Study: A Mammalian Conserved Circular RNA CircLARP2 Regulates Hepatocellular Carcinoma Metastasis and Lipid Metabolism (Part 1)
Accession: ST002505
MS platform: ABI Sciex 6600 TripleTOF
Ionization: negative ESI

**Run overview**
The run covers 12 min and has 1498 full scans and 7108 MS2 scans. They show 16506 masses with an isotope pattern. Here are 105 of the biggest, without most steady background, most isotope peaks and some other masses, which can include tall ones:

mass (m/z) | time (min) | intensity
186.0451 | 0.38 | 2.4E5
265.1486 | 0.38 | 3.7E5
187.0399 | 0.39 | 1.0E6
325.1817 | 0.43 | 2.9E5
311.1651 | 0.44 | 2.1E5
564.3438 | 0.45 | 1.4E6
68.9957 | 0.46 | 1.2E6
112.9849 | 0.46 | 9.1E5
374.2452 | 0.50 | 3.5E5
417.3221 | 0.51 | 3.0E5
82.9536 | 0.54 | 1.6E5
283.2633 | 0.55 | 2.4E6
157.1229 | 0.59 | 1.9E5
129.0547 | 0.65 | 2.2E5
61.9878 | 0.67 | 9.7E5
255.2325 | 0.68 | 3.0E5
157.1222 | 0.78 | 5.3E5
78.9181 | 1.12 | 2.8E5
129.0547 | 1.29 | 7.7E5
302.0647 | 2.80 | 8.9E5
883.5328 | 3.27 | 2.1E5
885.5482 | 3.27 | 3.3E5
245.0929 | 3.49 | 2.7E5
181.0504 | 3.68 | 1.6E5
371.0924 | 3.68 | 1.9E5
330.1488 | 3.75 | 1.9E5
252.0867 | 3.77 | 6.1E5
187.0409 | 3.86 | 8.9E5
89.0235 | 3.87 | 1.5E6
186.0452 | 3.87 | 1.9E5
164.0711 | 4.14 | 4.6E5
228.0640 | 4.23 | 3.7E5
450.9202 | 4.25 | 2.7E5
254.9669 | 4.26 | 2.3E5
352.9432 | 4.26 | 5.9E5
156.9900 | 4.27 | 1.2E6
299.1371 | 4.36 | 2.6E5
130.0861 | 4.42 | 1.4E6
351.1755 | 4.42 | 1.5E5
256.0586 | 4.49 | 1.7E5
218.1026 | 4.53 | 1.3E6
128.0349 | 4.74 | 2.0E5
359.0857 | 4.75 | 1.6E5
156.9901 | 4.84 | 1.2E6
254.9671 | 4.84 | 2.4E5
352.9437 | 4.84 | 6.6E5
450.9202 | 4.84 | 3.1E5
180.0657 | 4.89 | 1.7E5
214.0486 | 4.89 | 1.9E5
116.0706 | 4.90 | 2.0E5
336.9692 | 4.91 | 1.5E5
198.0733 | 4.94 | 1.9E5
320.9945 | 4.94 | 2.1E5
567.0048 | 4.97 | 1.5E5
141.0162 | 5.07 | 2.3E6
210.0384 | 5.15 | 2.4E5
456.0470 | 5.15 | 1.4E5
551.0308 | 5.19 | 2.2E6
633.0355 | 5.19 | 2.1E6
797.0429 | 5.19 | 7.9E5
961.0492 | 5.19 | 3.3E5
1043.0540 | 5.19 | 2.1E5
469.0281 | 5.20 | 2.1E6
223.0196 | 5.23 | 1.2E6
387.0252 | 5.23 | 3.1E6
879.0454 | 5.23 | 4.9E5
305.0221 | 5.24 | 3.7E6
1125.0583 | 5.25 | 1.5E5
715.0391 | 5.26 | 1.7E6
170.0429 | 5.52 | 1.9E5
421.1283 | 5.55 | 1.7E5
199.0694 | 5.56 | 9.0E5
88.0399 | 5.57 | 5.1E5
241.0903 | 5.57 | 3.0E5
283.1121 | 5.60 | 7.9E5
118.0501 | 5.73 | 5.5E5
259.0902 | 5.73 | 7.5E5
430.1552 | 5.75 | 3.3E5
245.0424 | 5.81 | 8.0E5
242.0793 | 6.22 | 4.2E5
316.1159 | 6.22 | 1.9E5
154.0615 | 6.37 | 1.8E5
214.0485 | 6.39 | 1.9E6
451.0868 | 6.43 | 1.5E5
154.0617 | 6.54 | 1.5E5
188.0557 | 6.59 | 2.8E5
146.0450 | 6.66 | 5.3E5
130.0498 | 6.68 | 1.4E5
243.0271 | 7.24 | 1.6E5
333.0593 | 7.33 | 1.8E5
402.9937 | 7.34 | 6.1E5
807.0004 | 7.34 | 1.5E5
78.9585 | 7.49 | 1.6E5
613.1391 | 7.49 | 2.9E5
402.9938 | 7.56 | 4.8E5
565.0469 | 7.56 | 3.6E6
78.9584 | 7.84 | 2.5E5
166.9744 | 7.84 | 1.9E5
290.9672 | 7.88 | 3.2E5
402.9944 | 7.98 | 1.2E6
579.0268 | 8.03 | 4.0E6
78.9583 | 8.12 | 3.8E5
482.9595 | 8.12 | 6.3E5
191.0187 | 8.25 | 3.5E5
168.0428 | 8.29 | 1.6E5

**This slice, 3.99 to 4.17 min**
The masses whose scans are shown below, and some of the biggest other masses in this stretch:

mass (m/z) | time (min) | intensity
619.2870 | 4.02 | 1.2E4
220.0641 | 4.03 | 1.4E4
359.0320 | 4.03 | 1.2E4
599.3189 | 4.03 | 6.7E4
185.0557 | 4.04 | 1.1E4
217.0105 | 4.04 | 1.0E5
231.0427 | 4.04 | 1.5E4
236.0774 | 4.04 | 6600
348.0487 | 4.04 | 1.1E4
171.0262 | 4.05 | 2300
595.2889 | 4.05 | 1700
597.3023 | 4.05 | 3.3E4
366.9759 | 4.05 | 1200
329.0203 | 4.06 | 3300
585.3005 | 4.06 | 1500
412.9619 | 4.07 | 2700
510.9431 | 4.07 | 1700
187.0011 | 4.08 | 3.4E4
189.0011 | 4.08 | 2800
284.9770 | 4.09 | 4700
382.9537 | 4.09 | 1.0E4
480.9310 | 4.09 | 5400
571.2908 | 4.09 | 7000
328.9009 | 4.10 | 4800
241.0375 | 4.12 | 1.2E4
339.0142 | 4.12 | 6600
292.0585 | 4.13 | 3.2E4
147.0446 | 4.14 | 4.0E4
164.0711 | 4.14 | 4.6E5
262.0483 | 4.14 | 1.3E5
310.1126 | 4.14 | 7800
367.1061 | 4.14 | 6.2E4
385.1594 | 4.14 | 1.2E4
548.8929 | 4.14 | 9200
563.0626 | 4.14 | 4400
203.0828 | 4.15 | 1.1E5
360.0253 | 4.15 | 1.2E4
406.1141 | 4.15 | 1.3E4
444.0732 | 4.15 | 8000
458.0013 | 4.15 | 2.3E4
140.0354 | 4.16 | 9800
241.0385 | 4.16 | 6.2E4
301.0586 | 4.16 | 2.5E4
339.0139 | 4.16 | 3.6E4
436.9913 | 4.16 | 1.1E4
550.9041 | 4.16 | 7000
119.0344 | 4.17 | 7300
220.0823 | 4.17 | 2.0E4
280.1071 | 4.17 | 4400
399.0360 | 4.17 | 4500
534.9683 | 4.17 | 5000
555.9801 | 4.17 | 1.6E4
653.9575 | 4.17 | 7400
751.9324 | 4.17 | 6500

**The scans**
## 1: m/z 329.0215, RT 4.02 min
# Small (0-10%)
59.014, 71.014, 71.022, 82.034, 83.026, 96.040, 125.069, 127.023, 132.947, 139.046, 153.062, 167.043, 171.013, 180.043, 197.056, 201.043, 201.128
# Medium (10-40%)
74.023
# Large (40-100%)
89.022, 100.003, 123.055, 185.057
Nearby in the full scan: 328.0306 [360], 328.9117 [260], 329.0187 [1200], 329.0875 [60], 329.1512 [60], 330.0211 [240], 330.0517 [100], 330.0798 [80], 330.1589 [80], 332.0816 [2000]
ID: Small ions: 100.003 C3H2NO3-, 71.014 C3H3O2-, 59.014 C2H3O2-.

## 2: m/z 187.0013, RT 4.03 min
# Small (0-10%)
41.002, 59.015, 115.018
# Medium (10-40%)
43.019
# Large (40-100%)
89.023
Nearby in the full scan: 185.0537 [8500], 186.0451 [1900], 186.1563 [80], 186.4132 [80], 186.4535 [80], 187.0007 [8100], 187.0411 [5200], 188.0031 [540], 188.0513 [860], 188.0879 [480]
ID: The ion is C8H4NaO4-. Another ion of the same compound would help confirm this. Much of the strong signal is not assigned to this ion.

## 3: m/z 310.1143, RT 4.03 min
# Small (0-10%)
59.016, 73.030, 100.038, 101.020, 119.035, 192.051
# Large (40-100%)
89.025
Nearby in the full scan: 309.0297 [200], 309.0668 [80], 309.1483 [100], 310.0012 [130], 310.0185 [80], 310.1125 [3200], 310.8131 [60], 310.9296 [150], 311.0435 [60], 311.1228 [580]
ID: Tentative composition C11H20NO9-. Estimated probability 0.70.
Peak assignments: m/z 89.025 C3H5O3-

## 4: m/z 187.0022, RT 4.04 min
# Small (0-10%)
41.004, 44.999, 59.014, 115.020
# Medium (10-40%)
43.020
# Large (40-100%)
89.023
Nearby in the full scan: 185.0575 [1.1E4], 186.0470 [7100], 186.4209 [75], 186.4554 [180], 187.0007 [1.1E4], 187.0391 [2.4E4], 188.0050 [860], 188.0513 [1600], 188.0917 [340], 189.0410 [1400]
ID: Tentative composition C8H4NaO4-. Another ion of the same compound would help confirm this. Much of the strong signal is not assigned to this ion. The spectrum may be mixed.

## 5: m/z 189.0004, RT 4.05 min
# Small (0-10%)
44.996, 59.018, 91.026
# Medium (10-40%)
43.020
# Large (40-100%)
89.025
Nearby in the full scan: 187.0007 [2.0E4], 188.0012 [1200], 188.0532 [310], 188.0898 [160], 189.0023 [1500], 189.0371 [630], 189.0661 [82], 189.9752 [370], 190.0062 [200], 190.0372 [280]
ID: Small ions: 89.025 C3H5O3-, 43.020 C2H3O-.

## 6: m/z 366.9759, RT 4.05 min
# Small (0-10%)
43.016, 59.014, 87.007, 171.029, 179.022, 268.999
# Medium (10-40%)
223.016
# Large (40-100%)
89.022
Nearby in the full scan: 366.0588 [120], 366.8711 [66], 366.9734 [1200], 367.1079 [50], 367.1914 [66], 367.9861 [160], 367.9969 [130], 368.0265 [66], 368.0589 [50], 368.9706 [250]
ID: Tentative composition C10H14Cl3O8-. Much of the strong signal is not assigned to this ion.

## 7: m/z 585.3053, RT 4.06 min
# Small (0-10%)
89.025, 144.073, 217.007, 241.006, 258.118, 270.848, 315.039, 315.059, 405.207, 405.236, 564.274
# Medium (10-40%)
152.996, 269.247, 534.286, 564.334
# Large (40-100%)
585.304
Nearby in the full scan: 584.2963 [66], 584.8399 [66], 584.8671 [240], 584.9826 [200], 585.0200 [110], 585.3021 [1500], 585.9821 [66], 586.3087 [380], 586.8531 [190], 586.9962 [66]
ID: Likely the lipid LPI 17:0 (C26H51O12P, [M-H]-). Estimated probability 0.77.
Peak assignments: m/z 585.304 precursor | m/z 405.207 C19H34O7P- | m/z 269.247 C17H33O2- | m/z 217.007 C11H6O3P- | m/z 152.996 C3H6O5P- | m/z 89.025 C3H5O3-

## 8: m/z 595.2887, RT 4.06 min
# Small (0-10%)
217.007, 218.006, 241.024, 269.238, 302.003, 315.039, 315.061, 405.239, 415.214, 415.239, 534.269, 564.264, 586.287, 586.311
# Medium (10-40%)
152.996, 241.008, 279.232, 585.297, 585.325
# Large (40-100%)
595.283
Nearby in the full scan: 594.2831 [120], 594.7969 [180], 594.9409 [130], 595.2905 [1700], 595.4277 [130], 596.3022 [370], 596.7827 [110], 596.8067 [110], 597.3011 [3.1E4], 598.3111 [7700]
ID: The ion is C27H48O12P-.

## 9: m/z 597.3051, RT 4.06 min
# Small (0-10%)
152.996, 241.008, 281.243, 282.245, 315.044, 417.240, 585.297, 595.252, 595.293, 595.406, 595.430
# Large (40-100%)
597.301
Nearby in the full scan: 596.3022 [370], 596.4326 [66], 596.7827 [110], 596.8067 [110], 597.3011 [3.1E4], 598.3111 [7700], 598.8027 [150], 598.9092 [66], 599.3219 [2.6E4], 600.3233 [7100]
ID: The ion is C27H50O12P-. Estimated probability 0.98. Likely class: Glycerophospholipids. This scan alone may not settle the call.
Peak assignments: m/z 417.240 C21H38O6P- | m/z 152.996 C3H6O5P-

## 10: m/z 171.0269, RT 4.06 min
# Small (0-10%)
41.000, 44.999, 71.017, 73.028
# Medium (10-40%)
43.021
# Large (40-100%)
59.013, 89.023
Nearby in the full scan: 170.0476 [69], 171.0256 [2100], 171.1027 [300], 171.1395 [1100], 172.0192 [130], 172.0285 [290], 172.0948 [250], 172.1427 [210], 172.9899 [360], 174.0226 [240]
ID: Tentative composition C5H8NaO5-. Another ion of the same compound would help confirm this. Estimated probability 0.60.
Peak assignments: m/z 89.023 C3H5O3- | m/z 59.013 C2H3O2- | m/z 44.999 CHO2- | m/z 41.000 H2NaO-

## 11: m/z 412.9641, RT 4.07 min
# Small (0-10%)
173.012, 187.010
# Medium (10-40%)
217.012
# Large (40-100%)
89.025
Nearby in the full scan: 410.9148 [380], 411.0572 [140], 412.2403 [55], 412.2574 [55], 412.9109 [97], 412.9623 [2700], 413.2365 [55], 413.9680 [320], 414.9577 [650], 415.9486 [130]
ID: Small ions: 89.025 C3H5O3-. Tentative formulas, best first: C15H9O10S2-, score 0.79. Top candidate: [M-H]- of C15H10O10S2.

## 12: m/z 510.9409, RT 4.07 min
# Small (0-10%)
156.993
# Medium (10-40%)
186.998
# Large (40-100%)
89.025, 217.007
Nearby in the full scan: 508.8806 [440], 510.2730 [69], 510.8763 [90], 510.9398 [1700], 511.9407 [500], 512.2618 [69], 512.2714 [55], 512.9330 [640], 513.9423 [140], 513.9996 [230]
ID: Small ions: 89.025 C3H5O3-. Tentative formulas, best first: C16H12ClO13S2-, score 0.19.

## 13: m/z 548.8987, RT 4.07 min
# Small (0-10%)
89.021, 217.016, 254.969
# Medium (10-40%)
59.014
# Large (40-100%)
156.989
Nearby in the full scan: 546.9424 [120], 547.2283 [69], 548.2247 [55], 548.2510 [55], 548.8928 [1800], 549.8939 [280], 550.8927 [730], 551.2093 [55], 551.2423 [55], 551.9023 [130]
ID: Likely salt cluster ion: C6H8O14F6P2Na3-. Estimated probability 0.84.

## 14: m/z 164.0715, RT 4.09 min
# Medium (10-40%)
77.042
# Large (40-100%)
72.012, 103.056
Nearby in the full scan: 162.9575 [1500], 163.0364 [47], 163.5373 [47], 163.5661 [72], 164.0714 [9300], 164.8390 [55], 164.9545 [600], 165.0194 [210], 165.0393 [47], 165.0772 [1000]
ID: [M-H]- of C9H11NO2, probably Phenylalanine, NC(Cc1ccccc1)C(=O)O. This scan alone may not settle the call. Estimated probability 0.80.
Ranked candidates for C9H11NO2 [M-H]-: Phenylalanine, NC(Cc1ccccc1)C(=O)O, p=0.80 | 2-amino-2-cyclohepta-2,4,6-trien-1-ylacetic acid, NC(C(=O)O)C1C=CC=CC=C1, p=0.04 | something else, p=0.16
Peak assignments: m/z 103.056 C8H7-

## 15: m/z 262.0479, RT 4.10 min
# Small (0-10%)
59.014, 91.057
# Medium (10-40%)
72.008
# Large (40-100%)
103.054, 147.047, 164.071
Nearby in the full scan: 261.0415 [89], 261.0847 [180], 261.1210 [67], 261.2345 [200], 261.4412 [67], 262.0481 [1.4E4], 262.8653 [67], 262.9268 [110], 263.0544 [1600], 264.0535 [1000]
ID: Precursor loses H3PO4 to 164.071. Tentative formulas, best first: C9H13NO6P-, score 0.59. Top candidate: [M-H]- of C9H14NO6P. If C9H13NO6P-: assigned ions: 164.071 C9H10NO2-, 103.054 C8H7-, 72.008 C2H2NO2-.

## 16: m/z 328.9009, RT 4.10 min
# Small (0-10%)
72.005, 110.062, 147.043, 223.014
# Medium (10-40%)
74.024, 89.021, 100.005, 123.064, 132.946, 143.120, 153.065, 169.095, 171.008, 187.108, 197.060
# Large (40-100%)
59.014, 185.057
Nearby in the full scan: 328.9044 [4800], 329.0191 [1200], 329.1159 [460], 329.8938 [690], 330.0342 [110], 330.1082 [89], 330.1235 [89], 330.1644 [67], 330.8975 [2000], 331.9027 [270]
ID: Likely salt cluster ion: C4H9O8ClPK2-. This scan alone may not settle the call. Estimated probability 0.87.

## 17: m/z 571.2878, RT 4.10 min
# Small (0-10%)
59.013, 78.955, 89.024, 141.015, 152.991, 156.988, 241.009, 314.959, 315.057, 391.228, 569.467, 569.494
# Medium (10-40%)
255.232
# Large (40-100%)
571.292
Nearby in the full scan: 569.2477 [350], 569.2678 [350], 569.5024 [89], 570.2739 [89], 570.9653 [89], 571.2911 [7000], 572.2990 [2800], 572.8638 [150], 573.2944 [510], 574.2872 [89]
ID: Tentatively the lipid LPI 16:0 (C25H49O12P, [M-H]-). Estimated probability 0.54.
Peak assignments: m/z 571.292 precursor | m/z 391.228 C19H36O6P- | m/z 255.232 C16H31O2- | m/z 89.024 C3H5O3- | m/z 59.013 C2H3O2-

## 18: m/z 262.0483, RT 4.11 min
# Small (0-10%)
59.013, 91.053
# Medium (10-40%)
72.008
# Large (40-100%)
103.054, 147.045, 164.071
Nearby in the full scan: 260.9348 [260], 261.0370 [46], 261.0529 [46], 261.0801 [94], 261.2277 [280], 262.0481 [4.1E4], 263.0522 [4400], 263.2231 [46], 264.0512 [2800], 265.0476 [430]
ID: Precursor loses H3PO4 to 164.071. Tentative formulas, best first: C9H13NO6P-, score 0.89; C10H13ClNO5-, score 0.10. Top candidate: [M-H]- of C9H14NO6P. If C9H13NO6P-: assigned ions: 164.071 C9H10NO2-, 103.054 C8H7-, 72.008 C2H2NO2-.

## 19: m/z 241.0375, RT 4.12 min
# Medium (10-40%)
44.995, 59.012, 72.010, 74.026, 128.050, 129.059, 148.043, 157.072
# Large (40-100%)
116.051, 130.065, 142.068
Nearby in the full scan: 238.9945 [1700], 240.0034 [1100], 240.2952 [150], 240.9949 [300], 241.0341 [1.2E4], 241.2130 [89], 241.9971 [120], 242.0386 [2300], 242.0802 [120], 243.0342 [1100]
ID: Formula only (level 4): ion C6H8F3N4OS-; adduct uncertain.
Peak assignments: m/z 116.051 C5H7FNO-

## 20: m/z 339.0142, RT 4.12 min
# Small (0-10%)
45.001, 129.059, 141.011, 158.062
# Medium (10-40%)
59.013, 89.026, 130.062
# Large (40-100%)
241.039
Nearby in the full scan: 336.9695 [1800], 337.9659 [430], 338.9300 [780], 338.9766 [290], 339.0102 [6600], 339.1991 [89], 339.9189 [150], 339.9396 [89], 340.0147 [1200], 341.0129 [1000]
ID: Precursor loses H3PO4 to 241.039. Small ions: 59.013 C2H3O2-.

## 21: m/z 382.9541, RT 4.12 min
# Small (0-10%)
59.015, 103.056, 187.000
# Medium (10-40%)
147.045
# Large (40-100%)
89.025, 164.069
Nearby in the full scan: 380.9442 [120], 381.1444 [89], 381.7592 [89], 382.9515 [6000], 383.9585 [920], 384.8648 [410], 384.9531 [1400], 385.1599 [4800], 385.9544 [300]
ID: Small ions: 89.025 C3H5O3-. Tentative formulas, best first: C12H13BrClO7-, score 0.15.

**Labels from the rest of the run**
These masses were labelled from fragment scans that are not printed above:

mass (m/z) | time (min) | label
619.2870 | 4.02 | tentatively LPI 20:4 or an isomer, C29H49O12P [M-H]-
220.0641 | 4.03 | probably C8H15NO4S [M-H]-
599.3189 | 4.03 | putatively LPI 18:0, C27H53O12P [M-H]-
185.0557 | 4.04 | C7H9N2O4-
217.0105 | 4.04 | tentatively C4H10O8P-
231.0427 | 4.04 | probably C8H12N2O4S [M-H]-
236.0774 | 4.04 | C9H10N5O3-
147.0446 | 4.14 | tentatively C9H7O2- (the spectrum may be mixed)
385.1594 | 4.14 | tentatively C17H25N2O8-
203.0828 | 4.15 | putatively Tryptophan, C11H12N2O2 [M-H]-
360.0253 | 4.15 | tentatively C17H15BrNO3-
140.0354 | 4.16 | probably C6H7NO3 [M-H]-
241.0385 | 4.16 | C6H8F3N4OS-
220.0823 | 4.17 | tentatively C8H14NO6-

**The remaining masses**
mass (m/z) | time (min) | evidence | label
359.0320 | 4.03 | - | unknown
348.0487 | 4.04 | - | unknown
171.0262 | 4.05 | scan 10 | tentatively C5H8NaO5-
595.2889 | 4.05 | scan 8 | probably C27H48O12P-
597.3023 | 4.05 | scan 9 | probably C27H50O12P-
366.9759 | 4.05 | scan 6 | tentatively C10H14Cl3O8- (the spectrum may be mixed)
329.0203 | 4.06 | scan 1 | unknown
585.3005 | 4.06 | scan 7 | likely LPI 17:0, C26H51O12P [M-H]-
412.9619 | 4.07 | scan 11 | unknown
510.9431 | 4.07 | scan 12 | unknown
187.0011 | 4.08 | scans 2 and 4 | probably C8H4NaO4- (the spectrum may be mixed)
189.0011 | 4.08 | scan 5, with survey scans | probably an isotope peak of 187.0011
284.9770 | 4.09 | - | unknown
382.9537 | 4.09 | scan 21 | unknown
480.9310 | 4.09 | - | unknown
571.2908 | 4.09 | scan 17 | tentatively LPI 16:0, C25H49O12P [M-H]-
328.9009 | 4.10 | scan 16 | probably a salt cluster ion
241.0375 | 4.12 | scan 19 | C6H8F3N4OS-
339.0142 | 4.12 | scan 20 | unknown
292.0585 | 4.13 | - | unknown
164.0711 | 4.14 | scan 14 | likely Phenylalanine, C9H11NO2 [M-H]-
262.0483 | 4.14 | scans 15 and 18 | unknown
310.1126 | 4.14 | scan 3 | tentatively C11H20NO9-
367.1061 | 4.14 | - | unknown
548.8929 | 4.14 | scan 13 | probably a salt cluster ion
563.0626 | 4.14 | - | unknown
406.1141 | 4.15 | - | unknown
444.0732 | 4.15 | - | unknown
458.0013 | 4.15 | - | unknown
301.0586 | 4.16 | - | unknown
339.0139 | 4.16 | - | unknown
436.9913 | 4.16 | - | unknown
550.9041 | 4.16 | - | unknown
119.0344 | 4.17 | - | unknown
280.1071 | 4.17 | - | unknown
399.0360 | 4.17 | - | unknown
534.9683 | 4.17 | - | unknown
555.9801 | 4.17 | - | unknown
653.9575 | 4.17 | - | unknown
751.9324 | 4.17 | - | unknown